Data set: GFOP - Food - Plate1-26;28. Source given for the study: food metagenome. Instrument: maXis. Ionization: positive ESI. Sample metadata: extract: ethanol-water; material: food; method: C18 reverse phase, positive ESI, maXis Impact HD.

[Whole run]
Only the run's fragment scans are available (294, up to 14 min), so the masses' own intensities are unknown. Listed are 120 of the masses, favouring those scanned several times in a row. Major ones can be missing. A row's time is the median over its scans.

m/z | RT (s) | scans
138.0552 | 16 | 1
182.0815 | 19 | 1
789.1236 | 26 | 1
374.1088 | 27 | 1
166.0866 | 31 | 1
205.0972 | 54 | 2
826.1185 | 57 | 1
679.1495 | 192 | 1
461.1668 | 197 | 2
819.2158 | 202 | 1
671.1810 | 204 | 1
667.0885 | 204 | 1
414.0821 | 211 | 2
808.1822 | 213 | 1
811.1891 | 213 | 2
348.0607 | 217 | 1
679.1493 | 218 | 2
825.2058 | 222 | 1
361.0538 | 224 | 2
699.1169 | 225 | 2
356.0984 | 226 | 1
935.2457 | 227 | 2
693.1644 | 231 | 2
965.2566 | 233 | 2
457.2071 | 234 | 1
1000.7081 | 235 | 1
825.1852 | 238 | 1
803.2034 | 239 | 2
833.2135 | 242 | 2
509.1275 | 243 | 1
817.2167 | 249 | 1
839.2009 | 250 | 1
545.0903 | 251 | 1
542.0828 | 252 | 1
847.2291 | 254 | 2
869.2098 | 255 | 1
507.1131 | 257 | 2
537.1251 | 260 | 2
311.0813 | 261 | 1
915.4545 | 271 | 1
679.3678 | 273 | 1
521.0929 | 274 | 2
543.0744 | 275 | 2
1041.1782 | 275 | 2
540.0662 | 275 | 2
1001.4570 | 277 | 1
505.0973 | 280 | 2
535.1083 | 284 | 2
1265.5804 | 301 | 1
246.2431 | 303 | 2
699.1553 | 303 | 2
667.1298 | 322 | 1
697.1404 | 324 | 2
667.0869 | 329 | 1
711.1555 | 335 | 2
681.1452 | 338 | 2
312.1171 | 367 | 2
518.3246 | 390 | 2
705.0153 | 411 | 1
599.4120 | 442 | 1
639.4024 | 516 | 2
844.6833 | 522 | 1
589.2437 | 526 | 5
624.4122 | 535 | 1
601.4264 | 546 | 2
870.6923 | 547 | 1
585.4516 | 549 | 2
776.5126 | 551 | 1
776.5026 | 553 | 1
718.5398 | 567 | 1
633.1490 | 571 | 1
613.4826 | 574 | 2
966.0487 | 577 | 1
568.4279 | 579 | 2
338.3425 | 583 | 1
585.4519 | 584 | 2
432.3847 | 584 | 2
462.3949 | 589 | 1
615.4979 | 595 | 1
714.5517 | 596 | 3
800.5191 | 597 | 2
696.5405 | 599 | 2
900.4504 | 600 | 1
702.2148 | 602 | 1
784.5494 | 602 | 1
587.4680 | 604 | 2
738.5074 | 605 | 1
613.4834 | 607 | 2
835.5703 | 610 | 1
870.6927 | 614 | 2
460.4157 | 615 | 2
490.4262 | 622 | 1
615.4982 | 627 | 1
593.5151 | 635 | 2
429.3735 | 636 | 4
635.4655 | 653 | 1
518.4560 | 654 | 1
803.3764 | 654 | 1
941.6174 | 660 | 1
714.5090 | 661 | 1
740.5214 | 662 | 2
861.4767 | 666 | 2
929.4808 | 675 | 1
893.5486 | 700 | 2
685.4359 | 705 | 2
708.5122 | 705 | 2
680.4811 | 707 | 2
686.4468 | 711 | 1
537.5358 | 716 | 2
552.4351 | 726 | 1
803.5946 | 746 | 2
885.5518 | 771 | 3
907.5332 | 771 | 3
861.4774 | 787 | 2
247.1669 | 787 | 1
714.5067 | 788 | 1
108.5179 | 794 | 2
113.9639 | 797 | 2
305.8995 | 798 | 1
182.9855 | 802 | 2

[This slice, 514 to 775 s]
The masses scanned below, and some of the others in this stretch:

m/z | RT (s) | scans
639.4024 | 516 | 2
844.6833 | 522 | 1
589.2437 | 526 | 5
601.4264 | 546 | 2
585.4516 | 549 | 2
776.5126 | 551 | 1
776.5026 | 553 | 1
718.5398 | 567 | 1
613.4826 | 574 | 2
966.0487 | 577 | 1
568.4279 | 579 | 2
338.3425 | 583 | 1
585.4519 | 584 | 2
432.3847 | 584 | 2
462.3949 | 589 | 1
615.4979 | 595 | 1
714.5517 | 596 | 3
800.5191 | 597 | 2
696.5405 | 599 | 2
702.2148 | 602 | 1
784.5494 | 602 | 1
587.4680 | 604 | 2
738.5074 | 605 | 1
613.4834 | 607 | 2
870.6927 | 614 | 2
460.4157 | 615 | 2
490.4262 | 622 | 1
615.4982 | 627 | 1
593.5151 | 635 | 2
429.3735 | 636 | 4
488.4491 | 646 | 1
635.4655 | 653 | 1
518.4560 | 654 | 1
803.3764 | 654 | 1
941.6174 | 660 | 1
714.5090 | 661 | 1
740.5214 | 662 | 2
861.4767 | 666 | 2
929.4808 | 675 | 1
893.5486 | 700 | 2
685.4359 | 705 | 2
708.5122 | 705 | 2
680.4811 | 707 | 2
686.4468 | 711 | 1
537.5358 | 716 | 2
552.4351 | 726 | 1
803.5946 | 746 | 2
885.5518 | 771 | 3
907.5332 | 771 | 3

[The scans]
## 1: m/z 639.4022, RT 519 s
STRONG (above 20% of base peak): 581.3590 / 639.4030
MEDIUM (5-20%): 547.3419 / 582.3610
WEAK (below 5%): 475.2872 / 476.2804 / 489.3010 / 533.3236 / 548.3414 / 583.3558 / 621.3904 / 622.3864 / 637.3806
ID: Candidate ion formulas, none certain: C37H55N2O7+, score 0.34. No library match.

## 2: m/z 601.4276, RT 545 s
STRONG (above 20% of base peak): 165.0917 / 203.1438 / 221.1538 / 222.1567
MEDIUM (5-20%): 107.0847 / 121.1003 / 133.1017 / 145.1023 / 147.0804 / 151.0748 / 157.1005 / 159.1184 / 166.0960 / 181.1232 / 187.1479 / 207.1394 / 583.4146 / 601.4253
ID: Composition C40H57O4+; not identified further. Estimated probability 1.00. Class: Prenol lipids.
Fragment ions: 133.1017: C10H13+; 145.1023: C11H13+; 147.0804: C10H11O+; 151.0748: C9H11O2+; 165.0917: C10H13O2+; 181.1232: C11H17O2+; 187.1479: C14H19+; 203.1438: C14H19O+; 221.1538: C14H21O2+; 583.4146: C40H55O3+ (loss of H2O); 601.4253: C40H57O4+ precursor

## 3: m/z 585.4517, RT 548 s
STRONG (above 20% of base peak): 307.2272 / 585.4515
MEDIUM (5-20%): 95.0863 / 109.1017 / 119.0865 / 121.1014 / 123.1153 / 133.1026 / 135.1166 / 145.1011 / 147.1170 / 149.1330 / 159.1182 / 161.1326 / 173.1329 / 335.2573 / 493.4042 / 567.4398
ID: Ion formula probably C37H61O5+.
Fragment ions: 95.0863: C7H11+; 109.1017: C8H13+; 119.0865: C9H11+; 121.1014: C9H13+; 135.1166: C10H15+; 145.1011: C11H13+; 147.1170: C11H15+; 149.1330: C11H17+; 161.1326: C12H17+; 173.1329: C13H17+; 307.2272: C19H31O3+; 493.4042: C34H53O2+ (loss of C3H8O3); 567.4398: C37H59O4+ (loss of H2O); 585.4515: C37H61O5+ precursor

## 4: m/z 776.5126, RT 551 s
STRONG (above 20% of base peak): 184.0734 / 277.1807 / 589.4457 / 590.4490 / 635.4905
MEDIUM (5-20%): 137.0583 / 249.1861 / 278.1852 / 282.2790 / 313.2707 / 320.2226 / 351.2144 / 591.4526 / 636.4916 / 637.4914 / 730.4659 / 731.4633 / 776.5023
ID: Ion formula probably C40H75NO11P+. Estimated probability 0.57.
Fragment ions: 184.0734: C5H15NO4P+; 249.1861: C16H25O2+; 277.1807: C17H25O3+; 282.2790: C18H36NO+; 320.2226: C19H30NO3+; 589.4457: C36H61O6+; 635.4905: C38H67O7+; 730.4659: C38H69NO10P+ (loss of C2H6O); 776.5023: C40H75NO11P+ precursor

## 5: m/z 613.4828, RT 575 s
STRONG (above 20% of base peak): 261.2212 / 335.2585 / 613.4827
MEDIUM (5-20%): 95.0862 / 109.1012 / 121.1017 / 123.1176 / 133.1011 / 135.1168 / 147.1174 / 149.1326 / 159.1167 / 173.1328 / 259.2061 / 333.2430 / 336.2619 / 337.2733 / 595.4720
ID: Composition C39H65O5+; not identified further. Estimated probability 1.00. Class: Glycerolipids.
Fragment ions: 95.0862: C7H11+; 109.1012: C8H13+; 121.1017: C9H13+; 123.1176: C9H15+; 133.1011: C10H13+; 135.1168: C10H15+; 147.1174: C11H15+; 149.1326: C11H17+; 159.1167: C12H15+; 173.1328: C13H17+; 259.2061: C18H27O+; 261.2212: C18H29O+; 333.2430: C21H33O3+; 335.2585: C21H35O3+; 337.2733: C21H37O3+; 595.4720: C39H63O4+ (loss of H2O); 613.4827: C39H65O5+ precursor

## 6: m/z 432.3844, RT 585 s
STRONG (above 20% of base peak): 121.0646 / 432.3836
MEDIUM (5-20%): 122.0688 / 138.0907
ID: [M+H]+ of C28H49NO2; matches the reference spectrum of CCCCCCCCCCCCCCCCCCCC(=O)NCCc1ccc(O)cc1. The spectrum does not place double bonds or branches. (Phenols).
Fragment ions: 121.0646: C8H9O+; 138.0907: C8H12NO+; 432.3836: C28H50NO2+ precursor

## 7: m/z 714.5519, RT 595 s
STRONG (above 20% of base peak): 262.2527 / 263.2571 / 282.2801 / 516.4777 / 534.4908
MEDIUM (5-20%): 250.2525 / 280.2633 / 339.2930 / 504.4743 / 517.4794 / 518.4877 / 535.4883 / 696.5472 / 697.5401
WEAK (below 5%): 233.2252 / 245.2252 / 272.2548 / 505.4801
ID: Tentatively the lipid HexCer 34:2;O3 (C40H75NO9, [M+H]+). Estimated probability 0.52.
Fragment ions: 250.2525: C17H32N+; 262.2527: C18H32N+; 280.2633: C18H34NO+; 282.2801: C18H36NO+; 339.2930: C24H37N+•; 516.4777: C34H62NO2+; 534.4908: C34H64NO3+; 535.4883: C38H63O+

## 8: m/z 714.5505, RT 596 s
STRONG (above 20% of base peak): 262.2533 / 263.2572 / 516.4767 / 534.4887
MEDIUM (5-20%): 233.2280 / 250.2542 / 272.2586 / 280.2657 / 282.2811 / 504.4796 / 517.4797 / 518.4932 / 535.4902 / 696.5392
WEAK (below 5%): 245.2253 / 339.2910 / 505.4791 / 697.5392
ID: Tentatively the lipid HexCer 34:2;O3 (C40H75NO9, [M+H]+). Estimated probability 0.53.
Fragment ions: 250.2542: C17H32N+; 262.2533: C18H32N+; 272.2586: C16H34NO2+; 504.4796: C33H62NO2+; 516.4767: C34H62NO2+; 518.4932: C34H64NO2+; 534.4887: C34H64NO3+

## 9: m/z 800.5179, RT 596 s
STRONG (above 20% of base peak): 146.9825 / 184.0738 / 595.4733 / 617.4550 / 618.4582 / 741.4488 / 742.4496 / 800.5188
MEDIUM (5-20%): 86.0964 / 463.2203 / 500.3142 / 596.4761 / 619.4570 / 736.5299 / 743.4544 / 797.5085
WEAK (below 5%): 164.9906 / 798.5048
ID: Ion C44H76NNaO8P+, likely [M+Na]+ of C44H76NO8P; structure open. Estimated probability 0.96. Class: Glycerophospholipids.
Fragment ions: 86.0964: C5H12N+; 146.9825: C2H5NaO4P+; 736.5299: C42H75NO7P+ (loss of C2HNaO); 741.4488: C41H67NaO8P+ (loss of C3H9N); 800.5188: C44H76NNaO8P+ precursor

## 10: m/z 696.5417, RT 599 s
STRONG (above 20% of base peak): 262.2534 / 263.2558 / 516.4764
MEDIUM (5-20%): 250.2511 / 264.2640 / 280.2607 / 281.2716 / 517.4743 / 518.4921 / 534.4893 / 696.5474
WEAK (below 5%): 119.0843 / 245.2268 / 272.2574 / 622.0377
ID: Appears at about the same time as scan 7, and the two masses fit one molecule, C40H75NO9, as [M+H]+ there and [M+H-H2O]+ here. So this ion is probably C40H74NO8+.
Fragment ions: 262.2534: C18H32N+; 518.4921: C34H64NO2+; 534.4893: C34H64NO3+; 696.5474: C40H74NO8+ precursor

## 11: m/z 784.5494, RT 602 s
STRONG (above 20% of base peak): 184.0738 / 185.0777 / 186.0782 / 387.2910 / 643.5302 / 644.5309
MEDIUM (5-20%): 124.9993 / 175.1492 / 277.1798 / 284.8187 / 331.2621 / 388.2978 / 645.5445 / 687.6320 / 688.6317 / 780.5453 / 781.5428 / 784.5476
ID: Ion formula probably C43H79NO9P+. Estimated probability 0.74. Class: Glycerophospholipids.
Fragment ions: 124.9993: C2H6O4P+; 175.1492: C13H19+; 184.0738: C5H15NO4P+; 277.1798: C17H25O3+; 387.2910: C25H39O3+; 388.2978: C21H43NO3P+; 643.5302: C41H71O5+; 644.5309: C41H73O3P+•; 645.5445: C41H73O5+; 784.5476: C43H79NO9P+ precursor

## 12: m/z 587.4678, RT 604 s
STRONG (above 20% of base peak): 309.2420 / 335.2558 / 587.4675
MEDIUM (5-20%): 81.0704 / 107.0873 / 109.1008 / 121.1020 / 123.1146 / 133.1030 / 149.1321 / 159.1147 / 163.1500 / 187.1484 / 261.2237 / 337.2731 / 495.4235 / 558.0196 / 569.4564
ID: Ion formula probably C37H63O5+. The call may need more than this one scan.

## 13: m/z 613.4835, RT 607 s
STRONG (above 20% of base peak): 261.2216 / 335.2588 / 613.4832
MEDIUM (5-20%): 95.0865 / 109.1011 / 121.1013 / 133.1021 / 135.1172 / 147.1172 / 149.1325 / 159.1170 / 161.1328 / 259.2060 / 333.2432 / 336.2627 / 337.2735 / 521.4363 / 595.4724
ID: Composition C39H65O5+; not identified further. Estimated probability 1.00. Class: Glycerolipids.
Fragment ions: 95.0865: C7H11+; 109.1011: C8H13+; 121.1013: C9H13+; 133.1021: C10H13+; 135.1172: C10H15+; 147.1172: C11H15+; 149.1325: C11H17+; 159.1170: C12H15+; 161.1328: C12H17+; 259.2060: C18H27O+; 261.2216: C18H29O+; 333.2432: C21H33O3+; 335.2588: C21H35O3+; 337.2735: C21H37O3+; 521.4363: C36H57O2+ (loss of C3H8O3); 595.4724: C39H63O4+ (loss of H2O); 613.4832: C39H65O5+ precursor

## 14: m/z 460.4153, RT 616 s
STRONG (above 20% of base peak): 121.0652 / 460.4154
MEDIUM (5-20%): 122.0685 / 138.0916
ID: Likely N-Docosanoyltyramine, CCCCCCCCCCCCCCCCCCCCCC(=O)NCCc1ccc(O)cc1 or a close isomer (C30H53NO2, [M+H]+). Estimated probability 0.83. Class: Phenols.
Ranked candidates for C30H53NO2 [M+H]+: N-Docosanoyltyramine, CCCCCCCCCCCCCCCCCCCCCC(=O)NCCc1ccc(O)cc1, p=0.50; something else, p=0.50
Fragment ions: 121.0652: C8H9O+; 138.0916: C8H12NO+; 460.4154: C30H54NO2+ precursor

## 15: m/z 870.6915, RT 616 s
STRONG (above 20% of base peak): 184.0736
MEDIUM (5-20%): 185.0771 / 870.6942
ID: Ion C50H97NO8P+, likely [M+H]+ of C50H96NO8P; structure open. Estimated probability 0.83. Class: Glycerophospholipids. This scan alone may not settle the call.
Fragment ions: 184.0736: C5H15NO4P+; 870.6942: C50H97NO8P+ precursor

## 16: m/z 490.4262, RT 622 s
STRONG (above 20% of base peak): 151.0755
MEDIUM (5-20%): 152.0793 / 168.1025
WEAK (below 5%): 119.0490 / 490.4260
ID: Ion formula probably C31H56NO3+. Estimated probability 0.88. Class: Phenols. This scan alone may not settle the call.
Fragment ions: 151.0755: C9H11O2+; 168.1025: C9H14NO2+; 490.4260: C31H56NO3+ precursor

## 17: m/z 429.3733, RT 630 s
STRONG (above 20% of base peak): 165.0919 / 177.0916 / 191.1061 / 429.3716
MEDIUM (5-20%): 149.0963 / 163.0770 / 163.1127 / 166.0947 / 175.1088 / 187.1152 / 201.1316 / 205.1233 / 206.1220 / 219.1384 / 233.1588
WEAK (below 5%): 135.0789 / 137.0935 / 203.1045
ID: Composition C29H49O2+; not identified further. Estimated probability 0.98. Class: Prenol lipids.
Ranked candidates for C29H48O2 [M+H]+: Cc1c(C)c2c(c(C)c1O)CCC(C)(C=CCC(C)CCCC(C)CCCC(C)C)O2, p=0.26; something else, p=0.74
Fragment ions: 149.0963: C10H13O+; 163.1127: C11H15O+; 165.0919: C10H13O2+; 177.0916: C11H13O2+; 191.1061: C12H15O2+; 205.1233: C13H17O2+; 219.1384: C14H19O2+; 429.3716: C29H49O2+ precursor

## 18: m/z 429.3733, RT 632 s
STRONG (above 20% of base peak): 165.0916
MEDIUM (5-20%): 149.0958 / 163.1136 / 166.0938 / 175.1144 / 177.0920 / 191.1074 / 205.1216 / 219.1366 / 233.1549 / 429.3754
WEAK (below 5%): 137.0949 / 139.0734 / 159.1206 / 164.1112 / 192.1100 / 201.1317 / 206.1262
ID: Composition C29H49O2+; not identified further. Estimated probability 0.94. Class: Prenol lipids. This scan alone may not settle the call.
Fragment ions: 149.0958: C10H13O+; 165.0916: C10H13O2+; 177.0920: C11H13O2+; 191.1074: C12H15O2+; 233.1549: C15H21O2+; 429.3754: C29H49O2+ precursor

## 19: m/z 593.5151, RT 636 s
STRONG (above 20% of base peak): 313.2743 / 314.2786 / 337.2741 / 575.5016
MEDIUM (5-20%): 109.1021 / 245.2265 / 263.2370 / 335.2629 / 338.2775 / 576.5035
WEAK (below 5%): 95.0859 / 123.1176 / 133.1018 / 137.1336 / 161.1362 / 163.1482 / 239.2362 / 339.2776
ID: Ion formula probably C37H69O5+.
Fragment ions: 95.0859: C7H11+; 109.1021: C8H13+; 245.2265: C18H29+; 263.2370: C18H31O+; 313.2743: C19H37O3+; 337.2741: C21H37O3+

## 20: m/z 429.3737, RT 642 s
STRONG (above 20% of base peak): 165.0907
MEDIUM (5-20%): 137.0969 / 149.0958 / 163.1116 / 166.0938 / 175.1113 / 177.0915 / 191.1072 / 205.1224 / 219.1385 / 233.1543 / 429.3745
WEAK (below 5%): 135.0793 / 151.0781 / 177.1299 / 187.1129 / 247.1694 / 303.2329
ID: Ion C29H49O2+, likely [M+H]+ of C29H48O2; structure open. Estimated probability 0.73. Class: Prenol lipids.
Fragment ions: 137.0969: C9H13O+; 149.0958: C10H13O+; 163.1116: C11H15O+; 165.0907: C10H13O2+; 175.1113: C12H15O+; 177.0915: C11H13O2+; 191.1072: C12H15O2+; 205.1224: C13H17O2+; 219.1385: C14H19O2+; 233.1543: C15H21O2+; 429.3745: C29H49O2+ precursor

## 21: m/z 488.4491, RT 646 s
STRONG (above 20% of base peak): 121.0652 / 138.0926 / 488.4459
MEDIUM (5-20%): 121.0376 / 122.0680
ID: [M+H]+ of C32H57NO2; a weak lead is N-Tetracosanoyltyramine, CCCCCCCCCCCCCCCCCCCCCCCC(=O)NCCc1ccc(O)cc1 or something close to it. Estimated probability 0.68. Class: Phenols.
Fragment ions: 121.0652: C8H9O+; 138.0926: C8H12NO+; 488.4459: C32H58NO2+ precursor

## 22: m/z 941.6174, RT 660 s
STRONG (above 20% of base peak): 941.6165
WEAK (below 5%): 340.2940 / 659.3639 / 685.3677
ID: Ion formula probably C51H90O13P+. This scan alone may not settle the call.

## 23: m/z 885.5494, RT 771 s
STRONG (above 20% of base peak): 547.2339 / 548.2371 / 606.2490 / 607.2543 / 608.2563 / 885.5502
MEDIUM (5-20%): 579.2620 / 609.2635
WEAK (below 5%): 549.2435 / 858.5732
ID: Ion C55H73N4O6+, likely [M+H]+ of C55H72N4O6; structure open. Estimated probability 0.90. Class: Tetrapyrroles and derivatives.
Fragment ions: 547.2339: C33H31N4O4+; 579.2620: C34H35N4O5+; 606.2490: C35H34N4O6+•; 607.2543: C35H35N4O6+; 885.5502: C55H73N4O6+ precursor

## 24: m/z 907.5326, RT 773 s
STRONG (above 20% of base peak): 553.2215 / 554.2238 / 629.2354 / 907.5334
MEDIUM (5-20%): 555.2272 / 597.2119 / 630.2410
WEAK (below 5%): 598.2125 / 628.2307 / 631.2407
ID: Appears at about the same time as scan 23, and the two masses fit one molecule, C55H72N4O6, as [M+H]+ there and [M+Na]+ here. So this ion is probably C55H72N4NaO6+.
Ranked candidates for C55H72N4O6 [M+Na]+: Pheophytin-b, C=Cc1c(C)c2cc3nc(c4c5[nH]c(cc6nc(cc1[nH]2)C(C=O)=C6CC)c(C)c5C(=O)C4C(=O)OC)C(CCC(=O)OCC=C(C)CCCC(C)CCCC(C)CCCC(C)C)C3C, p=0.13; something else, p=0.87
Fragment ions: 553.2215: C33H30N4NaO3+; 597.2119: C34H30N4NaO5+; 907.5334: C55H72N4NaO6+ precursor

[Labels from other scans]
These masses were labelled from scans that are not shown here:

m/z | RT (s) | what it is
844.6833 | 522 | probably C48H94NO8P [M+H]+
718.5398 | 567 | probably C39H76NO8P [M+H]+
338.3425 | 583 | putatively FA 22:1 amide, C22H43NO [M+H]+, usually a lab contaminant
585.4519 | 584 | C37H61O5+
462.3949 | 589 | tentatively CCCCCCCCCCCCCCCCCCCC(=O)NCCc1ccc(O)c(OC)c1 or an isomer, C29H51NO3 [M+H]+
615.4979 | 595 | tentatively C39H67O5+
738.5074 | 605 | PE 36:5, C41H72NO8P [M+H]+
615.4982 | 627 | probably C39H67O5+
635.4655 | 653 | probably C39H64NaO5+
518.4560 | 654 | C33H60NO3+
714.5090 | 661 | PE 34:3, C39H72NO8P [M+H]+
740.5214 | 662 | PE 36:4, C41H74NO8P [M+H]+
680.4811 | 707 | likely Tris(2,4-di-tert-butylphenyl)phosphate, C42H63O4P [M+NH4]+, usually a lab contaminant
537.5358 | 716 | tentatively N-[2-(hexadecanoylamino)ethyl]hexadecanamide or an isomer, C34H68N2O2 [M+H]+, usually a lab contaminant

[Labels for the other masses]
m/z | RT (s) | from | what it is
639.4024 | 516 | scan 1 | unassigned
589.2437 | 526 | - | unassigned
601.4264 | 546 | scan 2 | C40H57O4+
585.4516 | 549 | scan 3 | tentatively C37H61O5+
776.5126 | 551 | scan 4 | tentatively C40H75NO11P+
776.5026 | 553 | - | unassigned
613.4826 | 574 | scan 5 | C39H65O5+
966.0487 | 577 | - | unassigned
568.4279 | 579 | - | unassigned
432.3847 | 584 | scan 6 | putatively CCCCCCCCCCCCCCCCCCCC(=O)NCCc1ccc(O)cc1 or an isomer, C28H49NO2 [M+H]+
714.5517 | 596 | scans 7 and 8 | tentatively HexCer 34:2;O3, C40H75NO9 [M+H]+
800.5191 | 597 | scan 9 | probably C44H76NO8P [M+Na]+
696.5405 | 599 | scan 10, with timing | probably [M+H-H2O]+ of the molecule that gives 714.5517 (tentatively HexCer 34:2;O3)
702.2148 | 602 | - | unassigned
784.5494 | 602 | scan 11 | tentatively C43H79NO9P+
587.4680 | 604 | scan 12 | tentatively C37H63O5+
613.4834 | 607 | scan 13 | C39H65O5+
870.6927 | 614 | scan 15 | probably C50H96NO8P [M+H]+
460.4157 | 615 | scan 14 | likely N-Docosanoyltyramine or an isomer, C30H53NO2 [M+H]+
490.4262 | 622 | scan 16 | tentatively C31H56NO3+
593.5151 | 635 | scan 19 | tentatively C37H69O5+
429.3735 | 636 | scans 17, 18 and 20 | probably C29H48O2 [M+H]+
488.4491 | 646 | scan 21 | tentatively N-Tetracosanoyltyramine or an isomer, C32H57NO2 [M+H]+
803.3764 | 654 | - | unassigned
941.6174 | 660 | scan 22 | tentatively C51H90O13P+
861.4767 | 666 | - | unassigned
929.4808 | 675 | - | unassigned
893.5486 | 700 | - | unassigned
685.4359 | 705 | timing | probably [M+Na]+ of the molecule that gives 680.4811 (likely Tris(2,4-di-tert-butylphenyl)phosphate), usually a lab contaminant
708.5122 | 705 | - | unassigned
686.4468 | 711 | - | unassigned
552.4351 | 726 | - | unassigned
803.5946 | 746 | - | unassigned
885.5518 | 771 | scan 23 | probably C55H72N4O6 [M+H]+
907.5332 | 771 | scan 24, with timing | probably [M+Na]+ of the molecule that gives 885.5518 (C55H72N4O6)

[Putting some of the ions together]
- At 596 s, 2 masses probably come from one molecule, tentatively HexCer 34:2;O3 (C40H75NO9): 714.5517 [M+H]+ and 696.5405 [M+H-H2O]+.
- At 707 s, 2 masses probably come from one molecule, likely Tris(2,4-di-tert-butylphenyl)phosphate (C42H63O4P), usually a lab contaminant: 680.4811 [M+NH4]+ and 685.4359 [M+Na]+.
- At 771 s, 2 masses probably come from one molecule, C55H72N4O6: 885.5518 [M+H]+ and 907.5332 [M+Na]+.